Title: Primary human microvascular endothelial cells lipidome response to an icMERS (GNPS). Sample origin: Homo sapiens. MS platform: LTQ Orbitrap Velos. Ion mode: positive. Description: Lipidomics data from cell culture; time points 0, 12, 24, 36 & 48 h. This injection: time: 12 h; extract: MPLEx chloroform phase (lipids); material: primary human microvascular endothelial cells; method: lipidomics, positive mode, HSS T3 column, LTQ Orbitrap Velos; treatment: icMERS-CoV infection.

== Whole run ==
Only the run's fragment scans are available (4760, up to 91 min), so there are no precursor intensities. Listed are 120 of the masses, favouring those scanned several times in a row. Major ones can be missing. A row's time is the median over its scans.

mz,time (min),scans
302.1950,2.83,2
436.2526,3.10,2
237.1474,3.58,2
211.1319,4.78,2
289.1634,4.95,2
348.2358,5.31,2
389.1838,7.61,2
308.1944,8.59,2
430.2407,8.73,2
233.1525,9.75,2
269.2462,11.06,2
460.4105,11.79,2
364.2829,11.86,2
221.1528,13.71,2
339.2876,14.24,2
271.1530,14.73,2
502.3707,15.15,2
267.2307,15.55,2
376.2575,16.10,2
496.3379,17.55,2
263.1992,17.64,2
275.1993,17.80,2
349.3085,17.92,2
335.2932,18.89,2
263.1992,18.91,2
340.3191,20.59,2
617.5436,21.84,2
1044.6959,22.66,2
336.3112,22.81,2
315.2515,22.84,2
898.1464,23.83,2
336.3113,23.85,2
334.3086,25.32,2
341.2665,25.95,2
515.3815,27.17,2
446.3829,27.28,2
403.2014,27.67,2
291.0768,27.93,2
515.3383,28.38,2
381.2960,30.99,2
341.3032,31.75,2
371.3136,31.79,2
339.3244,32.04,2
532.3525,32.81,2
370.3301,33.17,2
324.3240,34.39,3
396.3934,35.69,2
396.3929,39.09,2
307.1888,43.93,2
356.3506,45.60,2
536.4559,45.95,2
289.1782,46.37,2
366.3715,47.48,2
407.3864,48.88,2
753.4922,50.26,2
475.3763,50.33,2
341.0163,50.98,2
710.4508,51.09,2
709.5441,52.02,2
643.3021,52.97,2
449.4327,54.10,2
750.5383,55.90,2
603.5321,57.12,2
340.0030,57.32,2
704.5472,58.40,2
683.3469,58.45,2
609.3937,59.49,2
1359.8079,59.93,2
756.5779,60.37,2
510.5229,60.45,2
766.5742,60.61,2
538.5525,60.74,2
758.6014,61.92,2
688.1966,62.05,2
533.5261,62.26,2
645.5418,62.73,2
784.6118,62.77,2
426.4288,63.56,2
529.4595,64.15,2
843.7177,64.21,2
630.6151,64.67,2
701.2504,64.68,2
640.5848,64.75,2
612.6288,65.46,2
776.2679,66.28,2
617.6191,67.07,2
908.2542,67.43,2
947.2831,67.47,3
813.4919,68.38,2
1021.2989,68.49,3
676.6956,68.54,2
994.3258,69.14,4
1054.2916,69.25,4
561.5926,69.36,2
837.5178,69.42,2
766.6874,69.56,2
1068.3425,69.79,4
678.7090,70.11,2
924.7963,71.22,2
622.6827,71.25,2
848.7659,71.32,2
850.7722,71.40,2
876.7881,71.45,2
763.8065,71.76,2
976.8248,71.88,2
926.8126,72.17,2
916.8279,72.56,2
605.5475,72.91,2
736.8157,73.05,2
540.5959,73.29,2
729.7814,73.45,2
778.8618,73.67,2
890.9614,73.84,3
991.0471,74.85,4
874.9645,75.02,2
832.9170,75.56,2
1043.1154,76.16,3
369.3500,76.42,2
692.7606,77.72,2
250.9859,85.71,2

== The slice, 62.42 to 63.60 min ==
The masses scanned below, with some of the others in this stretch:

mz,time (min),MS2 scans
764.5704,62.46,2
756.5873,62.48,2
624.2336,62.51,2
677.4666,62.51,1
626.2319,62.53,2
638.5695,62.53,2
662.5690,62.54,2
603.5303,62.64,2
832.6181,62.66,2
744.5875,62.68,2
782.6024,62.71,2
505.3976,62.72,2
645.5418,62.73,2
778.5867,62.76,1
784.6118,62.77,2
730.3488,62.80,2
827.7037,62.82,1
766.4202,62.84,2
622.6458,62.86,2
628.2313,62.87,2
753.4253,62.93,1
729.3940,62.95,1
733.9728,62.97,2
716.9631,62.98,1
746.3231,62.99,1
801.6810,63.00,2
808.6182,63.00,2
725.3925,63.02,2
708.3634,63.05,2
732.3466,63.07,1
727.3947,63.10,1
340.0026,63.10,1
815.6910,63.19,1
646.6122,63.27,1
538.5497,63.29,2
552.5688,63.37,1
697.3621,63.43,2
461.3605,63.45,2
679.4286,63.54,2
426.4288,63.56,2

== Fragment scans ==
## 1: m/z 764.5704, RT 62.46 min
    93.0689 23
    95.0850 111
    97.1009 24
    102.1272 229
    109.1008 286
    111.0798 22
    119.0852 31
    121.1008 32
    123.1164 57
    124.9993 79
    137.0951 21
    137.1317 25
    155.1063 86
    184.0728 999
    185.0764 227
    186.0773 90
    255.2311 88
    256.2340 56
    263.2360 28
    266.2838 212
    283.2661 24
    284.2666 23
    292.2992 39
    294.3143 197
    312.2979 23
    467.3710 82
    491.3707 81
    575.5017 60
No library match. No confident formula. Fragments with one fitting formula: 155.1063 C9H15O2+, 123.1164 C9H15+, 109.1008 C8H13+, 102.1272 C6H16N+, 95.0850 C7H11+.

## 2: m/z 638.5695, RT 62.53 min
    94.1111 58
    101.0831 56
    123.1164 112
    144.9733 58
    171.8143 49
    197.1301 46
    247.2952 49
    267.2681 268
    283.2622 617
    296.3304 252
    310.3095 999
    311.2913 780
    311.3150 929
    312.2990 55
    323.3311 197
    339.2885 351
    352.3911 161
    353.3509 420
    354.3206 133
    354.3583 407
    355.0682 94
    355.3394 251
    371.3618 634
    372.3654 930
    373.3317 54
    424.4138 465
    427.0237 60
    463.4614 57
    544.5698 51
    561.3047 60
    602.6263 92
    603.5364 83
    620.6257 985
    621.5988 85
Ion formula C39H76NO5+; adduct and structure open.

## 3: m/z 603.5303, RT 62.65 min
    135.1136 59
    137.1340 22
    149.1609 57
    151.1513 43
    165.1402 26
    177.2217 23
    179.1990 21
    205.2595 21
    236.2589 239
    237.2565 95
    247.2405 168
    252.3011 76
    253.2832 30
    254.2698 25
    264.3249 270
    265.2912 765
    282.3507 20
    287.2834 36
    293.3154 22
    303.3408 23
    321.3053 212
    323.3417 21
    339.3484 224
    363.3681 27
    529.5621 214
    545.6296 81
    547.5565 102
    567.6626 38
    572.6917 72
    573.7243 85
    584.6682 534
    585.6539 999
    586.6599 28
Ion formula C39H71O4+; adduct and structure open. This scan alone may not settle the call.

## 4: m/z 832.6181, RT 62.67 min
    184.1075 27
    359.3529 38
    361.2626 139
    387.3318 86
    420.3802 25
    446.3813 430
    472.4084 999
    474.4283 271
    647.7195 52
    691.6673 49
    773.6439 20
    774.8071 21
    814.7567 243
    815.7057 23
Ion formula C49H87NO7P+; adduct and structure open. This scan alone may not settle the call.

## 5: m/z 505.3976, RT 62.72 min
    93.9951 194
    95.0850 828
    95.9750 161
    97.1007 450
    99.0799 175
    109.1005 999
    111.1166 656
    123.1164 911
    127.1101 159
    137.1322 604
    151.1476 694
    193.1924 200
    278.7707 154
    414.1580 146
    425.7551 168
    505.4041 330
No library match. Candidate ion formulas, none certain: C28H58O5P+, score 0.15. Fragments with one fitting formula: 151.1476 C11H19+, 137.1322 C10H17+, 123.1164 C9H15+, 111.1166 C8H15+, 109.1005 C8H13+, 97.1007 C7H13+, 95.0850 C7H11+.

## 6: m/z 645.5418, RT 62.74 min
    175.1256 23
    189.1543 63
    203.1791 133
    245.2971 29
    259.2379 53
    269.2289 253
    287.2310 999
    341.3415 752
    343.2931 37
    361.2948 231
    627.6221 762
Best ion formula, uncertain: C41H73O5+. Some main peaks are unassigned, so the spectrum may be mixed.

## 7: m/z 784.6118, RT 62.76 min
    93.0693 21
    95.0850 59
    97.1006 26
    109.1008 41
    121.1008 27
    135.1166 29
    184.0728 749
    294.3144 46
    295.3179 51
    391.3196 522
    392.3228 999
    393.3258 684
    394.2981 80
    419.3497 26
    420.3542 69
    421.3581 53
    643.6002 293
Best ion formula, uncertain: C45H85NO7P+. The selected precursor is its M+2 isotope peak. Estimated probability 0.62.

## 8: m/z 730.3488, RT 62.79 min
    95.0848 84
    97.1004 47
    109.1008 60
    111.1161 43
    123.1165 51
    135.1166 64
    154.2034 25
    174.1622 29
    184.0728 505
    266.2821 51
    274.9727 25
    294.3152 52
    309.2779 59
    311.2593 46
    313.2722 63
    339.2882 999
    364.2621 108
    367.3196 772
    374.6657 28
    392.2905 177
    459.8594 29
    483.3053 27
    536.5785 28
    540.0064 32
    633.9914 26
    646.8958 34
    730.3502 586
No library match. No confident formula. Fragments with one fitting formula: 135.1166 C10H15+, 123.1165 C9H15+, 109.1008 C8H13+, 95.0848 C7H11+.

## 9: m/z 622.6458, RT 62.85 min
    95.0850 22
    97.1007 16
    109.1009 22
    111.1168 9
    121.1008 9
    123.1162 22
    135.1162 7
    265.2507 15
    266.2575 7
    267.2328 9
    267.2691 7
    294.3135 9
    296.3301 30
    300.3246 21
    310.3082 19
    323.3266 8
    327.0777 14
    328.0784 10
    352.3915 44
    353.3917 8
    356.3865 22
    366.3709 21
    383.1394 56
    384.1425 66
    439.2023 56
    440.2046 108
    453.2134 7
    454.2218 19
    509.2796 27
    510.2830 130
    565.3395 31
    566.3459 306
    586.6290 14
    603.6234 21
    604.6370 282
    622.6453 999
Best ion formula, uncertain: C41H84NO2+. This ion alone may not settle the call.

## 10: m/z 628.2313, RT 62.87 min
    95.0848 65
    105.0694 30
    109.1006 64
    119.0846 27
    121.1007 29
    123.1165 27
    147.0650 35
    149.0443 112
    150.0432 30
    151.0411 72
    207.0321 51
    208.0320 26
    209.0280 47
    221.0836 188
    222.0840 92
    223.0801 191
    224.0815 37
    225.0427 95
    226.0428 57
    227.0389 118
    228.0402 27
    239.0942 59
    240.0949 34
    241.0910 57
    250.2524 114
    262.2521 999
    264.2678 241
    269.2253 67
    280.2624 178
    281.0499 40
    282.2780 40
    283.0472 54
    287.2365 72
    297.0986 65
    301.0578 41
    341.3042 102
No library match. No confident formula. Fragments with one fitting formula: 109.1006 C8H13+, 95.0848 C7H11+.

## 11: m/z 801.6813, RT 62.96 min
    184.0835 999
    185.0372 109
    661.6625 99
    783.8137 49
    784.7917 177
Best ion formula, uncertain: C46H94N2O6P+. This scan alone may not settle the call. Estimated probability 0.77.
Peak formulas, by exact mass:
- 184.0835: C8H12N2O3+•

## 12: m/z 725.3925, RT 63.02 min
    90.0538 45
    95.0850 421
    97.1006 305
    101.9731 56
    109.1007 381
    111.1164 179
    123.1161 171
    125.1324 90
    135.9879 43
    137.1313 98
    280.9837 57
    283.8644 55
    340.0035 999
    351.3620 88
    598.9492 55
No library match. No confident formula. Fragments with one fitting formula: 137.1313 C10H17+, 125.1324 C9H17+, 123.1161 C9H15+, 111.1164 C8H15+, 109.1007 C8H13+, 97.1006 C7H13+, 95.0850 C7H11+.

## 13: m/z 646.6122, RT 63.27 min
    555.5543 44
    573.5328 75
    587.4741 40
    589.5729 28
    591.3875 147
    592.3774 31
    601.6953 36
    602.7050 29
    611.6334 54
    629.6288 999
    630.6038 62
Best ion formula, uncertain: C42H80NO3+. This scan alone may not settle the call. Some main peaks are unassigned, so the spectrum may be mixed.

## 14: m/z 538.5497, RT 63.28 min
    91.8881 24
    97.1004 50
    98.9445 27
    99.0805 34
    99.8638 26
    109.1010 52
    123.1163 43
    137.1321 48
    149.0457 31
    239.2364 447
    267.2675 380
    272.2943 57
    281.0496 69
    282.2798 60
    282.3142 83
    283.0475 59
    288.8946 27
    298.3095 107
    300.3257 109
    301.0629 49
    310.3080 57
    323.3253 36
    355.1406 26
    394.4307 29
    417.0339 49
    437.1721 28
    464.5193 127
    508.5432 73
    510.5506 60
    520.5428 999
Ion C35H72NO2+, likely [M+H]+ of C35H71NO2; structure open. Estimated probability 0.85.
Ranked candidates for C35H71NO2 [M+H]+:
- 2-(heptadecylamino)octadec-4-ene-1,3-diol, CCCCCCCCCCCCCC=CC(O)C(CO)NCCCCCCCCCCCCCCCCC: 0.14
- not listed: 0.86
Peak formulas, by exact mass:
- 97.1004: C7H13+
- 109.1010: C8H13+
- 123.1163: C9H15+
- 137.1321: C10H17+
- 239.2364: C16H31O+
- 267.2675: C18H35O+
- 272.2943: C17H38NO+
- 282.3142: C19H40N+
- 298.3095: C19H40NO+
- 300.3257: C19H42NO+
- 310.3080: C20H40NO+
- 464.5193: C32H66N+ (C3H6O2 lost)
- 508.5432: C34H70NO+ (CH2O lost)
- 520.5428: C35H70NO+ (H2O lost)

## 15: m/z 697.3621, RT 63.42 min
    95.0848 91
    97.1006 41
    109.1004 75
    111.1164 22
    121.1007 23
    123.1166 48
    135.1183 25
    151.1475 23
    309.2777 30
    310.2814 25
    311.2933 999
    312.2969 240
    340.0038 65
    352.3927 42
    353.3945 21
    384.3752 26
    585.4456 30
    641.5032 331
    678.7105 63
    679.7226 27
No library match. No confident formula. Fragments with one fitting formula: 109.1004 C8H13+, 95.0848 C7H11+.

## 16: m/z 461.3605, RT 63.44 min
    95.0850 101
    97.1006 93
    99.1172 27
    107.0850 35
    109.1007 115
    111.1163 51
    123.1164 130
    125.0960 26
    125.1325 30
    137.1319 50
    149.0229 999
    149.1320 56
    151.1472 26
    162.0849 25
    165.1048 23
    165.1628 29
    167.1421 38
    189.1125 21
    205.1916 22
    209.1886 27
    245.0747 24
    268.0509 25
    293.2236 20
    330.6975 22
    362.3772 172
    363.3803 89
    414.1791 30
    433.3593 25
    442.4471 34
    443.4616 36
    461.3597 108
Ion C29H49O4+, likely [M+H]+ of C29H48O4; structure open. Estimated probability 0.85. Likely class: Benzene and substituted derivatives.
Ranked candidates for C29H48O4 [M+H]+:
- 1-O-decyl 2-O-undecyl benzene-1,2-dicarboxylate, CCCCCCCCCCCOC(=O)c1ccccc1C(=O)OCCCCCCCCCC: 0.19
- 2-henicosoxycarbonylbenzoic acid, CCCCCCCCCCCCCCCCCCCCCOC(=O)c1ccccc1C(=O)O: 0.07
- 1-O-decyl 2-O-(9-methyldecyl) benzene-1,2-dicarboxylate, CCCCCCCCCCOC(=O)c1ccccc1C(=O)OCCCCCCCCC(C)C: 0.03
- not listed: 0.71
Peak formulas, by exact mass:
- 95.0850: C7H11+
- 97.1006: C7H13+
- 109.1007: C8H13+
- 111.1163: C8H15+
- 123.1164: C9H15+
- 137.1319: C10H17+
- 149.0229: C8H5O3+
- 149.1320: C11H17+
- 461.3597: C29H49O4+ precursor

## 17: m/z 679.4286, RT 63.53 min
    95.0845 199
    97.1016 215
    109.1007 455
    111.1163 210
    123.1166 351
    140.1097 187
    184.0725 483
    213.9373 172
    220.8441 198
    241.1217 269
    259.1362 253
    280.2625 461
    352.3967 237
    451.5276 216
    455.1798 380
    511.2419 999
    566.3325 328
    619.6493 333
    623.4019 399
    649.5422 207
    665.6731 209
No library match. No confident formula. Fragments with one fitting formula: 123.1166 C9H15+, 111.1163 C8H15+, 109.1007 C8H13+, 97.1016 C7H13+, 95.0845 C7H11+.

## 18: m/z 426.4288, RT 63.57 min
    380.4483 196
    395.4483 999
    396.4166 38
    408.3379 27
Best ion formula, uncertain: C27H56NO2+. Some main peaks are unassigned, so the spectrum may be mixed.

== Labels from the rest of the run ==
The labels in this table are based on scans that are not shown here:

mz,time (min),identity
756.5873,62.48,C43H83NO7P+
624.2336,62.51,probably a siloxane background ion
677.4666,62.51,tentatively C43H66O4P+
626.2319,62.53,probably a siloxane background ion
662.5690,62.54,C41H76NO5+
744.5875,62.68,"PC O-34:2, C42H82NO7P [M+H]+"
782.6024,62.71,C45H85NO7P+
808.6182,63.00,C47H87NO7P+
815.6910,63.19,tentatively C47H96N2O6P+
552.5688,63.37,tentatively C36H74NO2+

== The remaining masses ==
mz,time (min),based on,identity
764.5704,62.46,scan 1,unlabelled
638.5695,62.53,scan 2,probably C39H76NO5+
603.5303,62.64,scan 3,probably C39H71O4+
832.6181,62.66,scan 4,probably C49H87NO7P+
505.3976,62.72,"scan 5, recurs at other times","unlabelled (perhaps background, or a peak's tail)"
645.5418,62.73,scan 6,tentatively C41H73O5+ (the spectrum may be mixed)
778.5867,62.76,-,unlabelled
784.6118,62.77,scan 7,perhaps an isotope peak of C45H85NO7P+
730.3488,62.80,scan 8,unlabelled
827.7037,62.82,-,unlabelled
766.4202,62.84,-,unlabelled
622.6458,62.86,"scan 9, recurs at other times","tentatively C41H84NO2+ (perhaps background, or a peak's tail)"
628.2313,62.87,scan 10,unlabelled
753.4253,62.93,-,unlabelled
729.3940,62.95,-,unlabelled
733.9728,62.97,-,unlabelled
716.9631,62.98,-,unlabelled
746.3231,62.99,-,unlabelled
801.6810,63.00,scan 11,tentatively C46H94N2O6P+
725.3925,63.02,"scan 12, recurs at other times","unlabelled (perhaps background, or a peak's tail)"
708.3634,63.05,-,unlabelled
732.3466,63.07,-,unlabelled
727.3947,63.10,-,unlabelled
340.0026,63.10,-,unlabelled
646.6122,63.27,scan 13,tentatively C42H80NO3+ (the spectrum may be mixed)
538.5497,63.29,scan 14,probably C35H71NO2 [M+H]+
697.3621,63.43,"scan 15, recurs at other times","unlabelled (perhaps background, or a peak's tail)"
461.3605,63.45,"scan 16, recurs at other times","probably C29H48O4 [M+H]+ (perhaps background, or a peak's tail)"
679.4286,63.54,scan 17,unlabelled
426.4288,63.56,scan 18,tentatively C27H56NO2+ (the spectrum may be mixed)